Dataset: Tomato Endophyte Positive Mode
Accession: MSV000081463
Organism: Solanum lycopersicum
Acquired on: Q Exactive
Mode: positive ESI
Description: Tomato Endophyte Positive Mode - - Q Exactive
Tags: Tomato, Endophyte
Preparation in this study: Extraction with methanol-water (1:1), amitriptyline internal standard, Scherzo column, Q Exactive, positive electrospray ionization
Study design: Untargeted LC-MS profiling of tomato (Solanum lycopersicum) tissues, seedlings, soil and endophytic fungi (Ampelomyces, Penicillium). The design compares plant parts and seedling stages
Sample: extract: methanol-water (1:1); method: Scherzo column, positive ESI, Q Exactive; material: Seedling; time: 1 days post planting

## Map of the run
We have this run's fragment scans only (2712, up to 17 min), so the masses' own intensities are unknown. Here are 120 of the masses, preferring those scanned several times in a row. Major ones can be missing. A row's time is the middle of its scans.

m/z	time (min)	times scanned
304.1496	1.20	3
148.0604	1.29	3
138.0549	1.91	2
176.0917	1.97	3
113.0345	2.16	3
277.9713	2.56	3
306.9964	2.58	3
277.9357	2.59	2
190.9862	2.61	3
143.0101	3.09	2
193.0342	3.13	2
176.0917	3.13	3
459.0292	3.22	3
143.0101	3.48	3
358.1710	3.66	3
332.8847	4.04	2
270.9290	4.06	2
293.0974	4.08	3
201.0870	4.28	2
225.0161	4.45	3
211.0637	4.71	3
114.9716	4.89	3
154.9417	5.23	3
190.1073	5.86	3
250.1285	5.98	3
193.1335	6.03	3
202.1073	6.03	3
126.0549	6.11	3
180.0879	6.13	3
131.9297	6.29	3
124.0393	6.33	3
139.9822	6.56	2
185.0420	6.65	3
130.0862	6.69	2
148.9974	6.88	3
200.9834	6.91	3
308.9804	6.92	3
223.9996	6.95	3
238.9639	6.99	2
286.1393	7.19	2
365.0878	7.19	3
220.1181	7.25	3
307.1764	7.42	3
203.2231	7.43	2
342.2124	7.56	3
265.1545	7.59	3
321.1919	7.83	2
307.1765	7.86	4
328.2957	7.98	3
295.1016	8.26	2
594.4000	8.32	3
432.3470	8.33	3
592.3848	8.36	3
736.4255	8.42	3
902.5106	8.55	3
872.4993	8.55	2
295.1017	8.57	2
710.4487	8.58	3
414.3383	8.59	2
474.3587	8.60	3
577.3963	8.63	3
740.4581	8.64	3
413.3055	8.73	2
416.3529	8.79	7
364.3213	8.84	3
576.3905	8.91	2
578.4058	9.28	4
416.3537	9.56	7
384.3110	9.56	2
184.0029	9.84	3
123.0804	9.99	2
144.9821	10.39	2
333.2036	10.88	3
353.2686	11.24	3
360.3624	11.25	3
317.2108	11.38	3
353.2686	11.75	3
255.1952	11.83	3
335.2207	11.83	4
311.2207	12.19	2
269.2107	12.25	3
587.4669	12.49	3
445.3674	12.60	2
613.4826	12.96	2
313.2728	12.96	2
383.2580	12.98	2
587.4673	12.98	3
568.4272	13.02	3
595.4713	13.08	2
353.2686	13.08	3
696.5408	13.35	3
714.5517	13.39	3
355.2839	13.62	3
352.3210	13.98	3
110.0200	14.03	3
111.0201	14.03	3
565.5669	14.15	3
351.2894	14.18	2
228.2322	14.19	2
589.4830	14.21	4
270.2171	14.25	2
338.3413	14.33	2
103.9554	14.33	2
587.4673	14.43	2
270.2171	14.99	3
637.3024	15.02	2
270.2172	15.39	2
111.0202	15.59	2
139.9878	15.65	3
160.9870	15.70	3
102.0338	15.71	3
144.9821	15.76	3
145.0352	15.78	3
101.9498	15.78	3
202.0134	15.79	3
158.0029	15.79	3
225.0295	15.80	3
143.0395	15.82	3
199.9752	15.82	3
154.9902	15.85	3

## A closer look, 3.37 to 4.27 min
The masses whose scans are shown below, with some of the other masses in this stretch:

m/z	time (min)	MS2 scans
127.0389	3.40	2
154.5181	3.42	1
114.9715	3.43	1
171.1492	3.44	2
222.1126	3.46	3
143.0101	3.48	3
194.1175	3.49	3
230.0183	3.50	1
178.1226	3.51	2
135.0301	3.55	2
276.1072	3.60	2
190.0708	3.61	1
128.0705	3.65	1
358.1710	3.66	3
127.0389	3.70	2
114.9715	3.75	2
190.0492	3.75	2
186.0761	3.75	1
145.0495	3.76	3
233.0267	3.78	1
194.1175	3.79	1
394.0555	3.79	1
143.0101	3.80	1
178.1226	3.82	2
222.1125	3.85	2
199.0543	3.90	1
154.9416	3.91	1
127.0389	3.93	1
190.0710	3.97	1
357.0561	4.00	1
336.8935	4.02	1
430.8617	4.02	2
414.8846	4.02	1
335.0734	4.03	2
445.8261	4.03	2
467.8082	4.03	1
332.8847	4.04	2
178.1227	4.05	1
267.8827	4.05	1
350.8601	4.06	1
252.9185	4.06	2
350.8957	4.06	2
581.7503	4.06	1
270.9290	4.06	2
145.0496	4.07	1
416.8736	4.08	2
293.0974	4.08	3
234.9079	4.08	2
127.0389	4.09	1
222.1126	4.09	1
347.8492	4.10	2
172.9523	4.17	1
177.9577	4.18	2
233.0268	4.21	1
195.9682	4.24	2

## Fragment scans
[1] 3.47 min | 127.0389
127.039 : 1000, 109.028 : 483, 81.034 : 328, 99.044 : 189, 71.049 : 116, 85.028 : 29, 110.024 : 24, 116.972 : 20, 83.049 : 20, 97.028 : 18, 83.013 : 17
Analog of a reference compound (Cc1cc(O)c(C)o1); mass difference +13.9793, +O -H2. Formula C6H6O3, [M+H]+. Suggests CH2 oxidized to a carbonyl. The formula is firmer than the structure.
Assigned peaks: m/z 71.049 C4H7O+ loss of C2O2; m/z 81.034 C5H5O+ loss of CH2O2; m/z 83.013 C4H3O2+ loss of C2H4O; m/z 85.028 C4H5O2+ loss of C2H2O; m/z 99.044 C5H7O2+ loss of CO; m/z 109.028 C6H5O2+ loss of H2O; m/z 127.039 C6H7O3+ (precursor)

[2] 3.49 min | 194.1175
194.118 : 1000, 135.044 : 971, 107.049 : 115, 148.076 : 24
Composition C11H16NO2+; not identified further.
Assigned peaks: m/z 107.049 C7H7O+ loss of C4H9NO; m/z 135.044 C8H7O2+ loss of C3H9N; m/z 194.118 C11H16NO2+ (precursor)

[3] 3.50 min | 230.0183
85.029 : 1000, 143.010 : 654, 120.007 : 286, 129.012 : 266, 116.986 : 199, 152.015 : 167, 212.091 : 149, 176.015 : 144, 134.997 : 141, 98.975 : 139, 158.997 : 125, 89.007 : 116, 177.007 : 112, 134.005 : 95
No annotation.

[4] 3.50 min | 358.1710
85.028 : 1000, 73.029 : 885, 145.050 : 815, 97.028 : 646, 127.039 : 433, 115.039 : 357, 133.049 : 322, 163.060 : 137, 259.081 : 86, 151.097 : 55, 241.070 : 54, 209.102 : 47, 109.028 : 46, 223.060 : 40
Likely formula C13H24O10 ([M+NH4]+, ion C13H28NO10+). Class: Organooxygen compounds.
Ranked candidates for C13H24O10 [M+NH4]+: Gaultherioside, CCOC1OC(COC2OCC(O)C(O)C2O)C(O)C(O)C1O, p=0.56; CCOC1OCC(O)C(O)C1OC1OC(CO)C(O)C(O)C1O, p=0.04; none of these, p=0.40
Assigned peaks: m/z 73.029 C3H5O2+; m/z 85.028 C4H5O2+; m/z 97.028 C5H5O2+; m/z 109.028 C6H5O2+; m/z 115.039 C5H7O3+; m/z 127.039 C6H7O3+; m/z 133.049 C5H9O4+; m/z 145.050 C6H9O4+; m/z 151.097 C6H15O4+; m/z 163.060 C6H11O5+; m/z 209.102 C8H17O6+; m/z 241.070 C11H13O6+; m/z 259.081 C11H15O7+

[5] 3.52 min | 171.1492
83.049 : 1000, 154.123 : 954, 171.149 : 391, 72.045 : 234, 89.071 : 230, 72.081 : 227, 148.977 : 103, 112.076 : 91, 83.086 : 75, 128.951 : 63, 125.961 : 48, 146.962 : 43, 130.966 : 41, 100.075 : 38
Likely formula C9H18N2O ([M+H]+, ion C9H19N2O+).
Ranked candidates for C9H18N2O [M+H]+: N-(4-aminobutyl)-3-methylbut-2-enamide, CC(C)=CC(=O)NCCCCN, p=0.36; N-(4-aminobutyl)-2-methylbut-2-enamide, CC=C(C)C(=O)NCCCCN, p=0.12; none of these, p=0.52
Assigned peaks: m/z 72.045 C3H6NO+ loss of C6H13N; m/z 72.081 C4H10N+ loss of C5H9NO; m/z 83.049 C5H7O+ loss of C4H12N2; m/z 83.086 C6H11+ loss of C3H8N2O; m/z 89.071 C3H9N2O+ loss of C6H10; m/z 112.076 C6H10NO+ loss of C3H9N; m/z 154.123 C9H16NO+ loss of NH3; m/z 171.149 C9H19N2O+ (precursor)

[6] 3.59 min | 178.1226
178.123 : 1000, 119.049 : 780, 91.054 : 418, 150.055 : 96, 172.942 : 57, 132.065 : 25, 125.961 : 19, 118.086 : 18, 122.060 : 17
Composition C11H16NO+; not identified further.
Ranked candidates for C11H16NO [M]+: [(E)-2-(4-hydroxyphenyl)ethenyl]-trimethylazanium, C[N+](C)(C)C=Cc1ccc(O)cc1, p=0.12; trimethyl(phenacyl)azanium, C[N+](C)(C)CC(=O)c1ccccc1, p=0.10; trimethyl-(4-methylbenzoyl)azanium, Cc1ccc(C(=O)[N+](C)(C)C)cc1, p=0.06; (2-formylphenyl)methyl-trimethylazanium, C[N+](C)(C)Cc1ccccc1C=O, p=0.05; none of these, p=0.67
Assigned peaks: m/z 91.054 C7H7+ loss of C4H9NO; m/z 119.049 C8H7O+ loss of C3H9N; m/z 178.123 C11H16NO+ (precursor)

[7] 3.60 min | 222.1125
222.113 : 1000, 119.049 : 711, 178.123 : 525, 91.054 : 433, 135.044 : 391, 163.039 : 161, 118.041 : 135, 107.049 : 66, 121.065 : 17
Composition C12H16NO3+; not identified further.
Assigned peaks: m/z 91.054 C7H7+; m/z 107.049 C7H7O+; m/z 118.041 C8H6O+•; m/z 119.049 C8H7O+; m/z 135.044 C8H7O2+ loss of C4H9NO; m/z 163.039 C9H7O3+ loss of C3H9N; m/z 178.123 C11H16NO+ loss of CO2; m/z 222.113 C12H16NO3+ (precursor)

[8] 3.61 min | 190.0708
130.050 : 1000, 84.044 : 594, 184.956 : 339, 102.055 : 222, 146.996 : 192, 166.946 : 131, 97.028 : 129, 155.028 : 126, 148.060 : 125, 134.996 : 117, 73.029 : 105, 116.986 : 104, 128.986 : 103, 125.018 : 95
Likely formula C7H11NO5 ([M+H]+, ion C7H12NO5+).
Ranked candidates for C7H11NO5 [M+H]+: N-acetyl-dl-glutamic acid, CC(=O)NC(CCC(=O)O)C(=O)O, p=0.34; none of these, p=0.66
Assigned peaks: m/z 73.029 C3H5O2+; m/z 84.044 C4H6NO+; m/z 97.028 C5H5O2+ loss of C2H7NO3; m/z 102.055 C4H8NO2+ loss of C3H4O3; m/z 130.050 C5H8NO3+ loss of C2H4O2; m/z 148.060 C5H10NO4+ loss of C2H2O

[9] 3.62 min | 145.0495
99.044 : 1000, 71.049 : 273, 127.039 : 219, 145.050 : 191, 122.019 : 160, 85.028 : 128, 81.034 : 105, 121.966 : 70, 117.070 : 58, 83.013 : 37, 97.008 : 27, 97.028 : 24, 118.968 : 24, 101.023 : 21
Composition C6H9O4+; not identified further.
Assigned peaks: m/z 71.049 C4H7O+ loss of C2H2O3; m/z 81.034 C5H5O+ loss of CH2O2 + H2O; m/z 85.028 C4H5O2+ loss of C2H4O2; m/z 99.044 C5H7O2+ loss of CH2O2; m/z 127.039 C6H7O3+ loss of H2O; m/z 145.050 C6H9O4+ (precursor)

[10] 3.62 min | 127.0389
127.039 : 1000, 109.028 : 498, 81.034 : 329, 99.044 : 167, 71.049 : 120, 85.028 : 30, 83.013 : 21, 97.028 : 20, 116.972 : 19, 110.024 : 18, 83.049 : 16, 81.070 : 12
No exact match. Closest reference: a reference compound, Cc1cc(O)c(C)o1 ([M+H]+ 113.0597), shifted by +13.9793 (+O -H2). Formula C6H6O3, [M+H]+. Probably CH2 oxidized to a carbonyl; the site is not known. The formula is firmer than the structure.
Assigned peaks: m/z 71.049 C4H7O+ loss of C2O2; m/z 81.034 C5H5O+ loss of CH2O2; m/z 83.013 C4H3O2+ loss of C2H4O; m/z 85.028 C4H5O2+ loss of C2H2O; m/z 99.044 C5H7O2+ loss of CO; m/z 109.028 C6H5O2+ loss of H2O; m/z 127.039 C6H7O3+ (precursor)

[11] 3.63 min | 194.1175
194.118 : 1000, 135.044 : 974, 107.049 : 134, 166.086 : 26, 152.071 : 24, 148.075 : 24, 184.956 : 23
Composition C11H16NO2+; not identified further.
Assigned peaks: m/z 107.049 C7H7O+ loss of C4H9NO; m/z 135.044 C8H7O2+ loss of C3H9N; m/z 194.118 C11H16NO2+ (precursor)

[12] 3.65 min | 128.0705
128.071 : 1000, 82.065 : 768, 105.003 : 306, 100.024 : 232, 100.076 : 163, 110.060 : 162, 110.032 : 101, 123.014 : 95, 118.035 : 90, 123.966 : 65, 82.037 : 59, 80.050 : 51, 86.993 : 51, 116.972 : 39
Composition C6H10NO2+; not identified further.
Assigned peaks: m/z 80.050 C5H6N+ loss of CH4O2; m/z 82.065 C5H8N+ loss of CH2O2; m/z 100.076 C5H10NO+ loss of CO; m/z 110.060 C6H8NO+ loss of H2O; m/z 128.071 C6H10NO2+ (precursor)

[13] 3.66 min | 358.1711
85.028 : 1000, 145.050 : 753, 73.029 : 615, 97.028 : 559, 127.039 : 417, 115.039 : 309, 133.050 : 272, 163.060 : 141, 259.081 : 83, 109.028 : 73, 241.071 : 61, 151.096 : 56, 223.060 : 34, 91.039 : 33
Likely formula C13H24O10 ([M+NH4]+, ion C13H28NO10+). Class: Organooxygen compounds.
Ranked candidates for C13H24O10 [M+NH4]+: Gaultherioside, CCOC1OC(COC2OCC(O)C(O)C2O)C(O)C(O)C1O, p=0.56; CCOC1OCC(O)C(O)C1OC1OC(CO)C(O)C(O)C1O, p=0.04; none of these, p=0.40
Assigned peaks: m/z 73.029 C3H5O2+; m/z 85.028 C4H5O2+; m/z 97.028 C5H5O2+; m/z 109.028 C6H5O2+; m/z 115.039 C5H7O3+; m/z 127.039 C6H7O3+; m/z 133.050 C5H9O4+; m/z 145.050 C6H9O4+; m/z 151.096 C6H15O4+; m/z 163.060 C6H11O5+; m/z 241.071 C11H13O6+; m/z 259.081 C11H15O7+

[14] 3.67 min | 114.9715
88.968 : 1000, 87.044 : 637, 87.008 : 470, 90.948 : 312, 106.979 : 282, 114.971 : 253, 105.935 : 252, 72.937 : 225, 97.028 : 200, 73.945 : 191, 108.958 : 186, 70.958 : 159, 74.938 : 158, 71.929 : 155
Likely inorganic or metal-containing ion.

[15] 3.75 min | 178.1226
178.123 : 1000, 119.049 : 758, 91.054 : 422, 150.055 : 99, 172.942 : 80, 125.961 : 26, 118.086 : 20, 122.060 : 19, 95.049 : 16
Composition C11H16NO+; not identified further.
Ranked candidates for C11H16NO [M]+: [(E)-2-(4-hydroxyphenyl)ethenyl]-trimethylazanium, C[N+](C)(C)C=Cc1ccc(O)cc1, p=0.12; trimethyl(phenacyl)azanium, C[N+](C)(C)CC(=O)c1ccccc1, p=0.10; trimethyl-(4-methylbenzoyl)azanium, Cc1ccc(C(=O)[N+](C)(C)C)cc1, p=0.06; (2-formylphenyl)methyl-trimethylazanium, C[N+](C)(C)Cc1ccccc1C=O, p=0.05; none of these, p=0.67
Assigned peaks: m/z 91.054 C7H7+ loss of C4H9NO; m/z 119.049 C8H7O+ loss of C3H9N; m/z 178.123 C11H16NO+ (precursor)

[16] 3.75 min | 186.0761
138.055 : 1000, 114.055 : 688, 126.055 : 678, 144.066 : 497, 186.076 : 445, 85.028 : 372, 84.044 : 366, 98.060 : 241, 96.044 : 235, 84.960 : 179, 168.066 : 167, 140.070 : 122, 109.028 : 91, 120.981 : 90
Composition C8H12NO4+; not identified further.
Assigned peaks: m/z 84.044 C4H6NO+; m/z 85.028 C4H5O2+; m/z 96.044 C5H6NO+ loss of C3H6O3; m/z 98.060 C5H8NO+ loss of C3H4O3; m/z 109.028 C6H5O2+ loss of C2H7NO2; m/z 114.055 C5H8NO2+ loss of C3H4O2; m/z 126.055 C6H8NO2+ loss of C2H4O2; m/z 138.055 C7H8NO2+ loss of CH4O2; m/z 140.070 C7H10NO2+ loss of CH2O2; m/z 144.066 C6H10NO3+ loss of C2H2O; m/z 168.066 C8H10NO3+ loss of H2O; m/z 186.076 C8H12NO4+ (precursor)

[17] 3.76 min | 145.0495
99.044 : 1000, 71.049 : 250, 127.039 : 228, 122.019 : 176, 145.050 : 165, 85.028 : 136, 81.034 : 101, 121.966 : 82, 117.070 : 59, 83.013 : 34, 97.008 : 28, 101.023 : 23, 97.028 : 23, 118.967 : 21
Composition C6H9O4+; not identified further.
Assigned peaks: m/z 71.049 C4H7O+ loss of C2H2O3; m/z 81.034 C5H5O+ loss of CH2O2 + H2O; m/z 85.028 C4H5O2+ loss of C2H4O2; m/z 99.044 C5H7O2+ loss of CH2O2; m/z 127.039 C6H7O3+ loss of H2O; m/z 145.050 C6H9O4+ (precursor)

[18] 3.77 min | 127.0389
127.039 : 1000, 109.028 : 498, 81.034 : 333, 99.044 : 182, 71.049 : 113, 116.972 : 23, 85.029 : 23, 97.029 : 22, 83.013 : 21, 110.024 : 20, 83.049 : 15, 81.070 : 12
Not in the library, but it fragments like a known compound (Cc1cc(O)c(C)o1) offset by +13.9793 = +O -H2. Formula C6H6O3, [M+H]+. Probably CH2 oxidized to a carbonyl; the site is not known. The link is tentative.
Assigned peaks: m/z 71.049 C4H7O+ loss of C2O2; m/z 81.034 C5H5O+ loss of CH2O2; m/z 83.013 C4H3O2+ loss of C2H4O; m/z 85.029 C4H5O2+ loss of C2H2O; m/z 99.044 C5H7O2+ loss of CO; m/z 109.028 C6H5O2+ loss of H2O; m/z 127.039 C6H7O3+ (precursor)

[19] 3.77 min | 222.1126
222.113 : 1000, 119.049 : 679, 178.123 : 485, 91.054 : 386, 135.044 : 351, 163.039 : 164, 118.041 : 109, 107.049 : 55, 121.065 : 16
Composition C12H16NO3+; not identified further.
Assigned peaks: m/z 91.054 C7H7+; m/z 107.049 C7H7O+; m/z 118.041 C8H6O+•; m/z 119.049 C8H7O+; m/z 135.044 C8H7O2+ loss of C4H9NO; m/z 163.039 C9H7O3+ loss of C3H9N; m/z 178.123 C11H16NO+ loss of CO2; m/z 222.113 C12H16NO3+ (precursor)

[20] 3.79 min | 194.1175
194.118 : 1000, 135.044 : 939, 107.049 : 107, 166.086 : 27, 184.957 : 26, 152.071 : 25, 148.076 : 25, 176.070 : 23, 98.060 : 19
Composition C11H16NO2+; not identified further.
Assigned peaks: m/z 107.049 C7H7O+ loss of C4H9NO; m/z 135.044 C8H7O2+ loss of C3H9N; m/z 194.118 C11H16NO2+ (precursor)

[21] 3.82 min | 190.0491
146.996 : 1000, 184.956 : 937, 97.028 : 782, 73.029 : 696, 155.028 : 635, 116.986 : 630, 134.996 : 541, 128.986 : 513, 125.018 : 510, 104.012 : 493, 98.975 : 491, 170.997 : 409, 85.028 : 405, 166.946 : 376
Ion formula probably C10H8NO3+. A better scan would help confirm this. Some main peaks are unassigned, so the spectrum may be mixed.

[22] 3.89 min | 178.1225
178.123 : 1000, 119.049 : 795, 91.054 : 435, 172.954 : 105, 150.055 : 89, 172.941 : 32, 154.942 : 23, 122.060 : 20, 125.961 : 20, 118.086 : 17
Composition C11H16NO+; not identified further.
Ranked candidates for C11H16NO [M]+: [(E)-2-(4-hydroxyphenyl)ethenyl]-trimethylazanium, C[N+](C)(C)C=Cc1ccc(O)cc1, p=0.12; trimethyl(phenacyl)azanium, C[N+](C)(C)CC(=O)c1ccccc1, p=0.10; trimethyl-(4-methylbenzoyl)azanium, Cc1ccc(C(=O)[N+](C)(C)C)cc1, p=0.06; (2-formylphenyl)methyl-trimethylazanium, C[N+](C)(C)Cc1ccccc1C=O, p=0.05; none of these, p=0.67
Assigned peaks: m/z 91.054 C7H7+ loss of C4H9NO; m/z 119.049 C8H7O+ loss of C3H9N; m/z 178.123 C11H16NO+ (precursor)

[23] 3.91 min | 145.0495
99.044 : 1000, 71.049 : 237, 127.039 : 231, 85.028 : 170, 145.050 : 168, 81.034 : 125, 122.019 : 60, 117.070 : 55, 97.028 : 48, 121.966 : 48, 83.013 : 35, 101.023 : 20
Composition C6H9O4+; not identified further.
Assigned peaks: m/z 71.049 C4H7O+ loss of C2H2O3; m/z 81.034 C5H5O+ loss of CH2O2 + H2O; m/z 85.028 C4H5O2+ loss of C2H4O2; m/z 97.028 C5H5O2+ loss of CH4O2; m/z 99.044 C5H7O2+ loss of CH2O2; m/z 127.039 C6H7O3+ loss of H2O; m/z 145.050 C6H9O4+ (precursor)

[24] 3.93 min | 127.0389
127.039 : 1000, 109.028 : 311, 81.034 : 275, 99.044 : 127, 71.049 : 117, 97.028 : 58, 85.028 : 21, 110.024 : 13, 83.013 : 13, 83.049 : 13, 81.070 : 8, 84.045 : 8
Composition C6H7O3+; not identified further.
Assigned peaks: m/z 71.049 C4H7O+ loss of C2O2; m/z 81.034 C5H5O+ loss of CH2O2; m/z 83.013 C4H3O2+ loss of C2H4O; m/z 83.049 C5H7O+ loss of CO2; m/z 85.028 C4H5O2+ loss of C2H2O; m/z 97.028 C5H5O2+ loss of CH2O; m/z 99.044 C5H7O2+ loss of CO; m/z 109.028 C6H5O2+ loss of H2O; m/z 127.039 C6H7O3+ (precursor)

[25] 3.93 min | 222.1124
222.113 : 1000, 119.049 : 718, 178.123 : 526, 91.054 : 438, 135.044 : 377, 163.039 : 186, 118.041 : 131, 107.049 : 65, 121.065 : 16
Composition C12H16NO3+; not identified further.
Assigned peaks: m/z 91.054 C7H7+; m/z 107.049 C7H7O+; m/z 118.041 C8H6O+•; m/z 119.049 C8H7O+; m/z 135.044 C8H7O2+ loss of C4H9NO; m/z 163.039 C9H7O3+ loss of C3H9N; m/z 178.123 C11H16NO+ loss of CO2; m/z 222.113 C12H16NO3+ (precursor)

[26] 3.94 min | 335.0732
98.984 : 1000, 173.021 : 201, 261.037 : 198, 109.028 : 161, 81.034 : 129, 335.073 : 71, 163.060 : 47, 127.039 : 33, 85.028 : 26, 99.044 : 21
Likely formula C9H19O11P ([M+H]+, ion C9H20O11P+). Class: Glycerophospholipids.
Ranked candidates for C9H19O11P [M+H]+: Glycerylphosphoinositol, O=P(O)(OCC(O)CO)OC1C(O)C(O)C(O)C(O)C1O, p=0.39; O=P(O)(OCC(O)CO)OC1OC(CO)C(O)C(O)C1O, p=0.04; O=P(O)(OC(CO)CO)OC1C(O)C(O)C(O)C(O)C1O (in silico), p=0.03; none of these, p=0.54
Assigned peaks: m/z 81.034 C5H5O+; m/z 98.984 H4O4P+; m/z 109.028 C6H5O2+; m/z 163.060 C6H11O5+; m/z 173.021 C3H10O6P+; m/z 261.037 C6H14O9P+ loss of C3H6O2; m/z 335.073 C9H20O11P+ (precursor)

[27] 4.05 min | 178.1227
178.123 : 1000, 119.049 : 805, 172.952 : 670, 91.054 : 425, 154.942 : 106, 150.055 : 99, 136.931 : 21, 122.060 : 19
Composition C11H16NO+; not identified further.
Ranked candidates for C11H16NO [M]+: (2-formylphenyl)methyl-trimethylazanium, C[N+](C)(C)Cc1ccccc1C=O, p=0.25; [(E)-2-(4-hydroxyphenyl)ethenyl]-trimethylazanium, C[N+](C)(C)C=Cc1ccc(O)cc1, p=0.06; trimethyl(phenacyl)azanium, C[N+](C)(C)CC(=O)c1ccccc1, p=0.05; trimethyl-(4-methylbenzoyl)azanium, Cc1ccc(C(=O)[N+](C)(C)C)cc1, p=0.04; none of these, p=0.60
Assigned peaks: m/z 91.054 C7H7+ loss of C4H9NO; m/z 119.049 C8H7O+ loss of C3H9N; m/z 178.123 C11H16NO+ (precursor)

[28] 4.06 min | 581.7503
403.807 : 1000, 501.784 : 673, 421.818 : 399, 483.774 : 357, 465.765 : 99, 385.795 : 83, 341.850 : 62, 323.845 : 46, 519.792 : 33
Likely inorganic or metal-containing ion.

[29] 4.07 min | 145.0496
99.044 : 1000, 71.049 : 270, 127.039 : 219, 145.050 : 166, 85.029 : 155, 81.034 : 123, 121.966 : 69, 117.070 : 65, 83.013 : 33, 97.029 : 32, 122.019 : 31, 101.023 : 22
Composition C6H9O4+; not identified further.
Assigned peaks: m/z 71.049 C4H7O+ loss of C2H2O3; m/z 81.034 C5H5O+ loss of CH2O2 + H2O; m/z 85.029 C4H5O2+ loss of C2H4O2; m/z 99.044 C5H7O2+ loss of CH2O2; m/z 127.039 C6H7O3+ loss of H2O; m/z 145.050 C6H9O4+ (precursor)

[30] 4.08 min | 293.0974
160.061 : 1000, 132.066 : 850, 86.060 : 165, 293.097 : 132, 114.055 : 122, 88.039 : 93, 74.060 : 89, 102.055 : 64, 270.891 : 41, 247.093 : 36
Putatively EDTA (C10H16N2O8, [M+H]+): O=C(O)CN(CCN(CC(=O)O)CC(=O)O)CC(=O)O Stereochemistry is not determined.
Assigned peaks: m/z 74.060 C3H8NO+; m/z 86.060 C4H8NO+; m/z 88.039 C3H6NO2+; m/z 102.055 C4H8NO2+; m/z 114.055 C5H8NO2+; m/z 132.066 C5H10NO3+; m/z 160.061 C6H10NO4+ (*CCN(CC(=O)O)CC(=O)O); m/z 247.093 C9H15N2O6+ loss of CH2O2; m/z 293.097 C10H17N2O8+ (precursor)

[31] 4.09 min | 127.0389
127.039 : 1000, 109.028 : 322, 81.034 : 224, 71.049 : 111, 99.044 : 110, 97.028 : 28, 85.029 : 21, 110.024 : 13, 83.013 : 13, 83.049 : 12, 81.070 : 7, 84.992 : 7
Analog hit: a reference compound | Cc1cc(O)c(C)o1 | [M+H]+ | delta +13.9793 | +O -H2. Formula C6H6O3, [M+H]+. Suggests CH2 oxidized to a carbonyl. The scaffold is a hypothesis.
Assigned peaks: m/z 71.049 C4H7O+ loss of C2O2; m/z 81.034 C5H5O+ loss of CH2O2; m/z 83.013 C4H3O2+ loss of C2H4O; m/z 84.992 C3HO3+ loss of C3H6; m/z 85.029 C4H5O2+ loss of C2H2O; m/z 99.044 C5H7O2+ loss of CO; m/z 109.028 C6H5O2+ loss of H2O; m/z 127.039 C6H7O3+ (precursor)

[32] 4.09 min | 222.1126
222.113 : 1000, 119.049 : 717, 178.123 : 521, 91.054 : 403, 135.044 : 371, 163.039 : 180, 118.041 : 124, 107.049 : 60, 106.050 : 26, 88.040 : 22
Composition C12H16NO3+; not identified further.
Assigned peaks: m/z 91.054 C7H7+; m/z 107.049 C7H7O+; m/z 118.041 C8H6O+•; m/z 119.049 C8H7O+; m/z 135.044 C8H7O2+ loss of C4H9NO; m/z 163.039 C9H7O3+ loss of C3H9N; m/z 178.123 C11H16NO+ loss of CO2; m/z 222.113 C12H16NO3+ (precursor)

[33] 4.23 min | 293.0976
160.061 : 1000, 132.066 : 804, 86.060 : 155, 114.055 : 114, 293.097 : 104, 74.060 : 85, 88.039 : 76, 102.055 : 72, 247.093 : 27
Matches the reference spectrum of EDTA. Formula C10H16N2O8, ion [M+H]+, structure C(C(=O)O)N(CCN(CC(=O)O)CC(=O)O)CC(=O)O. A positional isomer or stereoisomer could give the same spectrum. (Organic acids and derivatives / Carboxylic acids and derivatives).
Assigned peaks: m/z 74.060 C3H8NO+; m/z 86.060 C4H8NO+; m/z 88.039 C3H6NO2+; m/z 102.055 C4H8NO2+; m/z 114.055 C5H8NO2+; m/z 132.066 C5H10NO3+; m/z 160.061 C6H10NO4+ (*CCN(CC(=O)O)CC(=O)O); m/z 247.093 C9H15N2O6+ loss of CH2O2; m/z 293.097 C10H17N2O8+ (precursor)

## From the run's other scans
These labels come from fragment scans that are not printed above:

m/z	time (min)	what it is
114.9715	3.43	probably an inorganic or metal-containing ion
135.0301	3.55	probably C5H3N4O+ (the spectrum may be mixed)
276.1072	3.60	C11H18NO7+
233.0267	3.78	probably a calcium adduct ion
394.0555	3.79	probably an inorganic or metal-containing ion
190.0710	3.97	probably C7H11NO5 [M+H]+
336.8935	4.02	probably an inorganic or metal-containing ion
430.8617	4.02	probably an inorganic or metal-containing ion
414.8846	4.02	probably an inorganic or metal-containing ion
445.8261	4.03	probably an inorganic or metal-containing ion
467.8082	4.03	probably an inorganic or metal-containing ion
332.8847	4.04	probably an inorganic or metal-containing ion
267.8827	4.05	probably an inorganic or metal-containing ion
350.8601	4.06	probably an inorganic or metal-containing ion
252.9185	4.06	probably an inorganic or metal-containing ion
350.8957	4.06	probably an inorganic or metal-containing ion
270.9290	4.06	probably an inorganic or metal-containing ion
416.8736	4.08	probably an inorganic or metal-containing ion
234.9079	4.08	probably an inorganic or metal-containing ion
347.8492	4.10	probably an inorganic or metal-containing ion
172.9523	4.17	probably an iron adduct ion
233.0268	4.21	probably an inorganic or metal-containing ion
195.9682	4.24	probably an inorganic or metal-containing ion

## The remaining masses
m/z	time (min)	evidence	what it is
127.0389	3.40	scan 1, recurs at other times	probably C6H6O3 [M+H]+ (perhaps background, or a peak's tail)
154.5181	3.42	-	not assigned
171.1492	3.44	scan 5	probably C9H18N2O [M+H]+
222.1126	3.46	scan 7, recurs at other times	C12H16NO3+ (perhaps background, or a peak's tail)
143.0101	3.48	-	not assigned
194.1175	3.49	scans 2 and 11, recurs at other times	C11H16NO2+ (perhaps background, or a peak's tail)
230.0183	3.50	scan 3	not assigned
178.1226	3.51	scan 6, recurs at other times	C11H16NO+ (perhaps background, or a peak's tail)
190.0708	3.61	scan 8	probably C7H11NO5 [M+H]+
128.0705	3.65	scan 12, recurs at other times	C6H10NO2+ (perhaps background, or a peak's tail)
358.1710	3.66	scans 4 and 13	probably C13H24O10 [M+NH4]+
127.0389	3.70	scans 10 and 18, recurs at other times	probably C6H6O3 [M+H]+ (perhaps background, or a peak's tail)
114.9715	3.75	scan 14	probably an inorganic or metal-containing ion
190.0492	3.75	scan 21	tentatively C10H8NO3+ (the spectrum may be mixed)
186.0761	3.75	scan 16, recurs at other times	C8H12NO4+ (perhaps background, or a peak's tail)
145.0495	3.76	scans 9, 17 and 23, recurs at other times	C6H9O4+ (perhaps background, or a peak's tail)
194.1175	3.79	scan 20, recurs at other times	C11H16NO2+ (perhaps background, or a peak's tail)
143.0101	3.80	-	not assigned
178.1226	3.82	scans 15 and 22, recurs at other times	C11H16NO+ (perhaps background, or a peak's tail)
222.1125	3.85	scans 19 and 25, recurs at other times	C12H16NO3+ (perhaps background, or a peak's tail)
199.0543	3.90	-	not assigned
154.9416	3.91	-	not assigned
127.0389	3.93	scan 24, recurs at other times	C6H7O3+ (perhaps background, or a peak's tail)
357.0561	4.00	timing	probably [M+Na]+ of the molecule that gives 335.0734 (C9H19O11P)
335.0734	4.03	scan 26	probably C9H19O11P [M+H]+
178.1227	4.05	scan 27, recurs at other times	C11H16NO+ (perhaps background, or a peak's tail)
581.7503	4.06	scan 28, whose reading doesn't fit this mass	not assigned
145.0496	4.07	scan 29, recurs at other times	C6H9O4+ (perhaps background, or a peak's tail)
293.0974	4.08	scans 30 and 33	putatively EDTA, C10H16N2O8 [M+H]+, usually a lab contaminant
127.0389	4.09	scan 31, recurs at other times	probably C6H6O3 [M+H]+ (perhaps background, or a peak's tail)
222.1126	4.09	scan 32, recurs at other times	C12H16NO3+ (perhaps background, or a peak's tail)
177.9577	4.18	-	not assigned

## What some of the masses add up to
- At 4.03 min, 2 masses probably come from one molecule, C9H19O11P: 335.0734 [M+H]+ and 357.0561 [M+Na]+.